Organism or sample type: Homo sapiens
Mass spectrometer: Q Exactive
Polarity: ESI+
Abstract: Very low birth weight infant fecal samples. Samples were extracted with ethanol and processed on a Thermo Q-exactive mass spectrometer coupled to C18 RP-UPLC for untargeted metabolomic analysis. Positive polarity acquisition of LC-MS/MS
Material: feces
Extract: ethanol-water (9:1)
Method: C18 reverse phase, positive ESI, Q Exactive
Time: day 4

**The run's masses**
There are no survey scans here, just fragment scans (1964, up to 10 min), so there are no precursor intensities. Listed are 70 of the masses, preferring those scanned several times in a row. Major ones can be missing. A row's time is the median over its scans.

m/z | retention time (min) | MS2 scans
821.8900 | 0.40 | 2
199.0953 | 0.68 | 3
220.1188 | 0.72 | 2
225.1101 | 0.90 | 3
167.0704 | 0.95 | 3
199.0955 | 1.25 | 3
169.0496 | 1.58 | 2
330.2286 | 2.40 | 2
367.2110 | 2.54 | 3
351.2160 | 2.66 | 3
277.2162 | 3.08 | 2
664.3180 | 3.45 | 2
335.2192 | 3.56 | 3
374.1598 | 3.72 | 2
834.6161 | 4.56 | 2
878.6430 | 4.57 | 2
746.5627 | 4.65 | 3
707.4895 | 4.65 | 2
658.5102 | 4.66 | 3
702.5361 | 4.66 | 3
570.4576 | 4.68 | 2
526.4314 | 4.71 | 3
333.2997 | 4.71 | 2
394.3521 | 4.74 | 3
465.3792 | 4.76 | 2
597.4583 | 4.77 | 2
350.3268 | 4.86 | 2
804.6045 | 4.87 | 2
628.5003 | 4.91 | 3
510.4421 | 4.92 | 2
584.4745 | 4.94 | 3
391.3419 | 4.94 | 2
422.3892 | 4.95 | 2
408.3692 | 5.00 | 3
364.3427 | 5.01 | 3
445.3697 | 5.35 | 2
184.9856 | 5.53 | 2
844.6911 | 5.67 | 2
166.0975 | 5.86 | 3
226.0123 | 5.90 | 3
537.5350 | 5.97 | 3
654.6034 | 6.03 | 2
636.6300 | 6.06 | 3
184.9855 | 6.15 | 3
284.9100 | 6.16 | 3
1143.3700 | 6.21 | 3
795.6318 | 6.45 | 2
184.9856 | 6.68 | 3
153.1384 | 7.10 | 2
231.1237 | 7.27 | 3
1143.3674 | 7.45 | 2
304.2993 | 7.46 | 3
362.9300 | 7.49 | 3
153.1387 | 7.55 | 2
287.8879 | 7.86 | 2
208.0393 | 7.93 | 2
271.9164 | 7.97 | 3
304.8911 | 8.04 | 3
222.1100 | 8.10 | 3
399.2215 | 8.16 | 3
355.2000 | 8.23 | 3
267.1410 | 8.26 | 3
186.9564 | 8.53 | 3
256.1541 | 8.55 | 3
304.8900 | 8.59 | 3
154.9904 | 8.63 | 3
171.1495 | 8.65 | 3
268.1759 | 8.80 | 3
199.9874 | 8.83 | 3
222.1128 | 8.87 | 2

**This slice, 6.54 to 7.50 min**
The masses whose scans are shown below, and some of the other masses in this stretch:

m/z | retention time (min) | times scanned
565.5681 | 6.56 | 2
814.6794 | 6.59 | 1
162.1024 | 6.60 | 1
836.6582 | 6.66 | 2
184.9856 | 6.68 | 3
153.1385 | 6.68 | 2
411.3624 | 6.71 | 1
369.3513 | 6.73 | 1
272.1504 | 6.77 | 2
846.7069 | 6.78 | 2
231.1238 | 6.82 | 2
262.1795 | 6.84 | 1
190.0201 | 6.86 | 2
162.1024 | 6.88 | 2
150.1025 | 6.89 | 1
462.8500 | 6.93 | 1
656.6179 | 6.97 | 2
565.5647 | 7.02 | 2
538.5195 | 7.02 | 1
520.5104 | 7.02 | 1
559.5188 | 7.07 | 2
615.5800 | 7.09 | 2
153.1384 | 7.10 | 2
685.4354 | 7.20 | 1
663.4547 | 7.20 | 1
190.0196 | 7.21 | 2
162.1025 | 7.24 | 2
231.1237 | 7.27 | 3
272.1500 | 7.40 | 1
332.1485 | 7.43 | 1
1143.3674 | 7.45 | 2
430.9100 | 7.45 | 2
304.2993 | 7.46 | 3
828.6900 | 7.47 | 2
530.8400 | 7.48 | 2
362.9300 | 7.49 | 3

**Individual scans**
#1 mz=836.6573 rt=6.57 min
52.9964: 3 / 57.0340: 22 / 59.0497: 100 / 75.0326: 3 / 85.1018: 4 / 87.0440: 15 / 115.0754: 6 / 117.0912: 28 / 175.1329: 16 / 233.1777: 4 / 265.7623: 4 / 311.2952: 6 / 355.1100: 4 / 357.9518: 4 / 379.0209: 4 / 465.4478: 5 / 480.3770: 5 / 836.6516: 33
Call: [M+Na]+ of HexCer 41:1;O3, C47H91NO9. Another ion of the same compound would help confirm this. Estimated probability 0.90.
Peaks: 836.6516 = C47H91NNaO9+ precursor; 311.2952 = C20H39O2+; 175.1329 = C9H19O3+; 117.0912 = C6H13O2+; 115.0754 = C6H11O2+; 87.0440 = C4H7O2+; 85.1018 = C6H13+; 59.0497 = C3H7O+; 57.0340 = C3H5O+

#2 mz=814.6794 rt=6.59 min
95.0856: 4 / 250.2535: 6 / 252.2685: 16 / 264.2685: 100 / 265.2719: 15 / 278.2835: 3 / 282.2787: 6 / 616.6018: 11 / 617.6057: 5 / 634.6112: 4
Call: Elutes with scan 1, and the two masses fit one molecule, C47H91NO9, as [M+Na]+ there and [M+H]+ here. [M+H]+ of HexCer 41:1;O3, C47H91NO9. Estimated probability 0.95.
Peaks: 634.6112 = C41H80NO3+; 616.6018 = C41H78NO2+; 282.2787 = C18H36NO+; 264.2685 = C18H34N+; 252.2685 = C17H34N+; 250.2535 = C17H32N+

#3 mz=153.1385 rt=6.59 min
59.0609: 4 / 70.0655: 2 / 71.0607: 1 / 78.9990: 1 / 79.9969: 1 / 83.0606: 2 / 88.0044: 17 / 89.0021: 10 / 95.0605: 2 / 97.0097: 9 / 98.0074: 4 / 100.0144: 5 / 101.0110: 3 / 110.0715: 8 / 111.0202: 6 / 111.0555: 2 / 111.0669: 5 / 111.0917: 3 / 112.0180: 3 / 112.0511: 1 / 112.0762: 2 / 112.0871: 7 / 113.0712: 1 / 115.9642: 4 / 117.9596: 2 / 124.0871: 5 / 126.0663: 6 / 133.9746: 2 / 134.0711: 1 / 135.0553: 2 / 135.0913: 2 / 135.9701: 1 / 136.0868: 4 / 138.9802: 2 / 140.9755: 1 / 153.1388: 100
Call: Tentative composition C9H17N2+. A better scan would help confirm this.

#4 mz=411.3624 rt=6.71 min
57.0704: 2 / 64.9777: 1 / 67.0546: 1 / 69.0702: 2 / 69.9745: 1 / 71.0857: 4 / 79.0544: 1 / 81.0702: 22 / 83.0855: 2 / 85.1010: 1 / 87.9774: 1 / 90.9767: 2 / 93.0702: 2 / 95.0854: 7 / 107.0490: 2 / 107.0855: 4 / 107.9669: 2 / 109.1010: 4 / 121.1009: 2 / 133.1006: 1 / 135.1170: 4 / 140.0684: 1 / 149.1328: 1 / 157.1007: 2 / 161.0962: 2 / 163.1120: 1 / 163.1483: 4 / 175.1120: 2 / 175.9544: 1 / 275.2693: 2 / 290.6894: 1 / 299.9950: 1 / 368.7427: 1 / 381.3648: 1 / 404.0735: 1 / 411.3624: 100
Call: The ion is C29H47O+. Estimated probability 0.91.
Peaks: 411.3624 = C29H47O+ precursor; 175.1120 = C12H15O+; 163.1483 = C12H19+; 163.1120 = C11H15O+; 161.0962 = C11H13O+; 157.1007 = C12H13+; 149.1328 = C11H17+; 135.1170 = C10H15+; 133.1006 = C10H13+; 121.1009 = C9H13+; 109.1010 = C8H13+; 107.0855 = C8H11+; 107.0490 = C7H7O+; 95.0854 = C7H11+; 93.0702 = C7H9+; 85.1010 = C6H13+; 83.0855 = C6H11+; 81.0702 = C6H9+; 79.0544 = C6H7+; 71.0857 = C5H11+; 69.0702 = C5H9+; 67.0546 = C5H7+; 57.0704 = C4H9+
Ranked candidates for C29H46O [M+H]+: CCC(C=CC(C)C1CCC2C3CC(=O)C4=CCCCC4(C)C3CCC12C)C(C)C: 11%; CCC(C=CC(C)C1CCC2C3CC(=O)C45CC4CCC5(C)C3CCC12C)C(C)C: 8%; CCC(CCC(C)C1CCC2C3CC=C4CC(=O)C=CC4(C)C3CCC12C)C(C)C: 5%; CCC(CCC(C)C1CCC2C3CC(=O)C4=CC=CCC4(C)C3CCC12C)C(C)C: 4%; CC(C)=C1C(C)C1CC(C)C1CCC2C3CC=C4CC(O)CCC4(C)C3CCC12C: 4%; other: 68%

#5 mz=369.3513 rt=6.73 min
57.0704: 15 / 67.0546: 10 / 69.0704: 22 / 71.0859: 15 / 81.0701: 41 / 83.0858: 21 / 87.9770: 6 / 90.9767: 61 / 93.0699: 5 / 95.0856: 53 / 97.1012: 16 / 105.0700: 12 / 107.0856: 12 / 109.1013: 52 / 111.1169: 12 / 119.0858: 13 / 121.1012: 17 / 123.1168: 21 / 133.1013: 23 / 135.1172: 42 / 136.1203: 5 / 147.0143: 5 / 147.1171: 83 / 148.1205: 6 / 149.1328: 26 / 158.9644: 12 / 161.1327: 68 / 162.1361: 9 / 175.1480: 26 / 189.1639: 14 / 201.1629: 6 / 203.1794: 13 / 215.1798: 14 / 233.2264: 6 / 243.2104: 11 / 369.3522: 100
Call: The ion is C27H45+. Estimated probability 1.00. Class: Steroids and steroid derivatives.
Peaks: 369.3522 = C27H45+ precursor; 243.2104 = C18H27+; 233.2264 = C17H29+; 215.1798 = C16H23+; 203.1794 = C15H23+; 201.1629 = C15H21+; 189.1639 = C14H21+; 175.1480 = C13H19+; 161.1327 = C12H17+; 149.1328 = C11H17+; 147.1171 = C11H15+; 135.1172 = C10H15+; 133.1013 = C10H13+; 123.1168 = C9H15+; 121.1012 = C9H13+; 119.0858 = C9H11+; 111.1169 = C8H15+; 109.1013 = C8H13+; 107.0856 = C8H11+; 105.0700 = C8H9+; 97.1012 = C7H13+; 95.0856 = C7H11+; 93.0699 = C7H9+; 83.0858 = C6H11+; 81.0701 = C6H9+; 71.0859 = C5H11+; 69.0704 = C5H9+; 67.0546 = C5H7+; 57.0704 = C4H9+

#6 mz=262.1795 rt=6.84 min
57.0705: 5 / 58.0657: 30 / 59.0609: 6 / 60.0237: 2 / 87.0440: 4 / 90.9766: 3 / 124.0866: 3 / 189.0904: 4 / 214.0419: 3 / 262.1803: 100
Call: The ion is C16H24NO2+. Estimated probability 1.00.
Peaks: 262.1803 = C16H24NO2+ precursor; 189.0904 = C12H13O2+ (C4H11N lost); 87.0440 = C4H7O2+; 58.0657 = C3H8N+; 57.0705 = C4H9+

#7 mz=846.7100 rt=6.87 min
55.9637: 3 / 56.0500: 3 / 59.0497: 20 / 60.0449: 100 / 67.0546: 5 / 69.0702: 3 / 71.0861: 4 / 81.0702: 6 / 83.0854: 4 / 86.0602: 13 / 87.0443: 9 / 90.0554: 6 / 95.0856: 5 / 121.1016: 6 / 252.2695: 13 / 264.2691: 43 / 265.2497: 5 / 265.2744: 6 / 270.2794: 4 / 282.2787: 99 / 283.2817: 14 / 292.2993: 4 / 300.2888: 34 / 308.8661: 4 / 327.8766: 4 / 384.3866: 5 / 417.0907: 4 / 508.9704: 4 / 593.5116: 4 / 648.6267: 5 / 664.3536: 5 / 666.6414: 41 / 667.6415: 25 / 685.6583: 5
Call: Likely formula C48H95NO10 ([M+H]+, ion C48H96NO10+). Estimated probability 0.94.
Peaks: 667.6415 = C46H83O2+; 666.6414 = C42H84NO4+; 648.6267 = C42H82NO3+; 300.2888 = C18H38NO2+; 282.2787 = C18H36NO+; 264.2691 = C18H34N+; 252.2695 = C17H34N+; 121.1016 = C9H13+; 95.0856 = C7H11+; 90.0554 = C3H8NO2+; 87.0443 = C4H7O2+; 86.0602 = C4H8NO+; 81.0702 = C6H9+; 67.0546 = C5H7+; 60.0449 = C2H6NO+; 59.0497 = C3H7O+

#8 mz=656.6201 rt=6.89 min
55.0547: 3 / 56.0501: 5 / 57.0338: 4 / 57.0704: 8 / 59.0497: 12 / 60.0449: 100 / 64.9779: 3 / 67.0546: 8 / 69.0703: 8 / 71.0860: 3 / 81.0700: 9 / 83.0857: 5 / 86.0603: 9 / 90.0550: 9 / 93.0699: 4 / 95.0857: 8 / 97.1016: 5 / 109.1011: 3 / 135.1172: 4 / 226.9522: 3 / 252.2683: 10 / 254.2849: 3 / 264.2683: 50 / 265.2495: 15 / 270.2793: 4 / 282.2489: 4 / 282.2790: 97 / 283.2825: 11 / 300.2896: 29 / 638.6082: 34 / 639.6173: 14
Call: The ion is C40H82NO5+. Estimated probability 1.00.
Peaks: 638.6082 = C40H80NO4+ (H2O lost); 300.2896 = C18H38NO2+; 282.2790 = C18H36NO+; 270.2793 = C17H36NO+; 264.2683 = C18H34N+; 252.2683 = C17H34N+; 97.1016 = C7H13+; 95.0857 = C7H11+; 90.0550 = C3H8NO2+; 86.0603 = C4H8NO+; 83.0857 = C6H11+; 81.0700 = C6H9+; 69.0703 = C5H9+; 67.0546 = C5H7+; 60.0449 = C2H6NO+; 59.0497 = C3H7O+; 57.0704 = C4H9+; 56.0501 = C3H6N+

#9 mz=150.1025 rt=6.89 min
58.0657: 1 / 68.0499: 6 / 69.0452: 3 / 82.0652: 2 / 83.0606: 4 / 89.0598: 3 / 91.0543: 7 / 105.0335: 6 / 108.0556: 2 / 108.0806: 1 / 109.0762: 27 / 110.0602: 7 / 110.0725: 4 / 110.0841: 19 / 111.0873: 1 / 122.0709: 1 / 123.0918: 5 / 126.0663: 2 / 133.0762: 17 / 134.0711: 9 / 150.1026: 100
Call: The ion is C8H12N3+. Estimated probability 1.00.
Peaks: 150.1026 = C8H12N3+ precursor; 134.0711 = C7H8N3+ (CH4 lost); 133.0762 = C8H9N2+ (NH3 lost); 123.0918 = C7H11N2+ (HCN lost); 122.0709 = C6H8N3+ (C2H4 lost); 109.0762 = C6H9N2+ (C2H3N lost); 108.0806 = C7H10N+ (CH2N2 lost); 108.0556 = C5H6N3+ (C3H6 lost); 91.0543 = C7H7+ (CH5N3 lost); 83.0606 = C4H7N2+ (C4H5N lost); 82.0652 = C5H8N+ (C3H4N2 lost); 69.0452 = C3H5N2+ (C5H7N lost); 68.0499 = C4H6N+ (C4H6N2 lost); 58.0657 = C3H8N+ (C5H4N2 lost)

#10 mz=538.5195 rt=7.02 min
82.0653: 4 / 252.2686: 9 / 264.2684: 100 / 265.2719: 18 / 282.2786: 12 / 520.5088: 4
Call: ceramide; Cer 18:1;O2/16:0; C34H67NO3; [M+H]+.
Peaks: 520.5088 = C34H66NO2+ (H2O lost); 282.2786 = C18H36NO+; 264.2684 = C18H34N+; 252.2686 = C17H34N+; 82.0653 = C5H8N+

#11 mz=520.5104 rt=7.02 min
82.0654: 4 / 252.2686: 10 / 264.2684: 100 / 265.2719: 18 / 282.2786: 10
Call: Comes out with scan 10, and together they fit one molecule, C34H67NO3, as [M+H]+ there and [M+H-H2O]+ here. ceramide; Cer 18:1;O2/16:0; C34H67NO3; [M+H-H2O]+.
Peaks: 282.2786 = C18H36NO+; 264.2684 = C18H34N+; 252.2686 = C17H34N+

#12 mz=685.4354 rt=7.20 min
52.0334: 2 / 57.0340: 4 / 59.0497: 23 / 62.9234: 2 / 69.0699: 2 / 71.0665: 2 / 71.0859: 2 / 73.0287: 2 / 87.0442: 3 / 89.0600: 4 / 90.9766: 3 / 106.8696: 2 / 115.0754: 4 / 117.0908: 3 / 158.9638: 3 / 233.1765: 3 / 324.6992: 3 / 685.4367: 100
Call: [M+Na]+ of C42H63O4P, probably Tris(2,4-di-tert-butylphenyl)phosphate, CC(C)(C)c1ccc(OP(=O)(Oc2ccc(C(C)(C)C)cc2C(C)(C)C)Oc2ccc(C(C)(C)C)cc2C(C)(C)C)c(C(C)(C)C)c1. Estimated probability 0.80. Class: Organic phosphoric acids and derivatives. Another ion of the same compound would help confirm this.
Peaks: 685.4367 = C42H63NaO4P+ precursor; 71.0859 = C5H11+; 69.0699 = C5H9+; 59.0497 = C3H7O+; 57.0340 = C3H5O+

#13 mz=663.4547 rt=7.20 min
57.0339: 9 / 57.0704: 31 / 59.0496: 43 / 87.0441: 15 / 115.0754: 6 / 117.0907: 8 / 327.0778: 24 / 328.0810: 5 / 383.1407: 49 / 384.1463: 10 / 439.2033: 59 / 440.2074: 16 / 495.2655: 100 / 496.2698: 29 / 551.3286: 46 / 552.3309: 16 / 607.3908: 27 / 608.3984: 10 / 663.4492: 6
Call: Elutes with scan 12, and together they fit one molecule, C42H63O4P, as [M+Na]+ there and [M+H]+ here. C42H63O4P, [M+H]+: Tris(2,4-di-tert-butylphenyl)phosphate or an isomer (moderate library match). c1c(C(C)(C)C)ccc(OP(=O)(Oc2ccc(C(C)(C)C)cc2C(C)(C)C)Oc2ccc(C(C)(C)C)cc2C(C)(C)C)c1C(C)(C)C.
Peaks: 663.4492 = C42H64O4P+ precursor; 607.3908 = C38H56O4P+ (C4H8 lost); 551.3286 = C34H48O4P+; 495.2655 = C30H40O4P+; 439.2033 = C26H32O4P+; 383.1407 = C22H24O4P+; 327.0778 = C18H16O4P+

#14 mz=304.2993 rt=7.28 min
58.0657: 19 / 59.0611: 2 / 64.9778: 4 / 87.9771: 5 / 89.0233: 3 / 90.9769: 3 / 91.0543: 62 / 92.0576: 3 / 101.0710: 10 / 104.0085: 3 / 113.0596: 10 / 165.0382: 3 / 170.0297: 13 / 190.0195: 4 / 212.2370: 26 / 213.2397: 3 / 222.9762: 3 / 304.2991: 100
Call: Benzododecinium, CCCCCCCCCCCC[N+](C)(C)Cc1ccccc1 or a close isomer (C21H38N, [M]+). Estimated probability 0.95.
Peaks: 304.2991 = C21H38N+ precursor; 212.2370 = C14H30N+ (C7H8 lost); 91.0543 = C7H7+; 58.0657 = C3H8N+

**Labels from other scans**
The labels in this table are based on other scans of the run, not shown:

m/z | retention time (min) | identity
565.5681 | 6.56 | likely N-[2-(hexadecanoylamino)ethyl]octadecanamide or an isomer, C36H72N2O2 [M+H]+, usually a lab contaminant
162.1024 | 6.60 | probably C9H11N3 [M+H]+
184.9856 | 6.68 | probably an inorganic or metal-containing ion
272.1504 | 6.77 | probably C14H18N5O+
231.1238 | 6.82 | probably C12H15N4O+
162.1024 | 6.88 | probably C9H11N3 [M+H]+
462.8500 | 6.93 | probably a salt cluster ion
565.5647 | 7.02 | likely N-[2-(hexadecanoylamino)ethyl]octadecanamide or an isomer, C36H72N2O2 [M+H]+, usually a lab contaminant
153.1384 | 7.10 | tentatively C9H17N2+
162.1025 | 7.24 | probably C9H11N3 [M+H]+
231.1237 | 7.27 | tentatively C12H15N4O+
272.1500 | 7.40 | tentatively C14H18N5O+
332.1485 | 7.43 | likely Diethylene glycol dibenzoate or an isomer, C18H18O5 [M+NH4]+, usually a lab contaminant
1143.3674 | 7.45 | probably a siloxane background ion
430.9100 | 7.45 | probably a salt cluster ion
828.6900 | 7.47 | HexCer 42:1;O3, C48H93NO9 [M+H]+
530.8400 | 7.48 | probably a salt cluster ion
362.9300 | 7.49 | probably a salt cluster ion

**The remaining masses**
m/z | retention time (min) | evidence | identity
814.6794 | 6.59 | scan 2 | HexCer 41:1;O3, C47H91NO9 [M+H]+
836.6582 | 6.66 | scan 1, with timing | probably [M+Na]+ of the molecule that gives 814.6794 (HexCer 41:1;O3)
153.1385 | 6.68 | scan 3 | tentatively C9H17N2+
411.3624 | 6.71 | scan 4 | C29H47O+
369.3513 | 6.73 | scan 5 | C27H45+
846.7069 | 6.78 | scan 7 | probably C48H95NO10 [M+H]+
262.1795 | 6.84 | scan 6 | C16H24NO2+
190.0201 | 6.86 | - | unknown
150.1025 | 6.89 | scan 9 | C8H12N3+
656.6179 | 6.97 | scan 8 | C40H82NO5+
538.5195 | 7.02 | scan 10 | Cer 18:1;O2/16:0, C34H67NO3 [M+H]+
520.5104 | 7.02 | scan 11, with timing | probably [M+H-H2O]+ of the molecule that gives 538.5195 (Cer 18:1;O2/16:0)
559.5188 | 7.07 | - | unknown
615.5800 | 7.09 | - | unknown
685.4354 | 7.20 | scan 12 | likely Tris(2,4-di-tert-butylphenyl)phosphate, C42H63O4P [M+Na]+, usually a lab contaminant
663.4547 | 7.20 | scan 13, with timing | probably [M+H]+ of the molecule that gives 685.4354 (likely Tris(2,4-di-tert-butylphenyl)phosphate), usually a lab contaminant
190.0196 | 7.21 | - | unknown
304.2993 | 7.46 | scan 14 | Benzododecinium or an isomer, C21H38N [M]+, usually a lab contaminant

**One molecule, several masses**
- At 6.59 min, 2 masses probably come from one molecule, HexCer 41:1;O3 (C47H91NO9): 814.6794 [M+H]+ and 836.6582 [M+Na]+.
- At 7.02 min, 2 masses probably come from one molecule, Cer 18:1;O2/16:0 (C34H67NO3): 538.5195 [M+H]+ and 520.5104 [M+H-H2O]+.
- At 7.20 min, 2 masses probably come from one molecule, likely Tris(2,4-di-tert-butylphenyl)phosphate (C42H63O4P), usually a lab contaminant: 685.4354 [M+Na]+ and 663.4547 [M+H]+.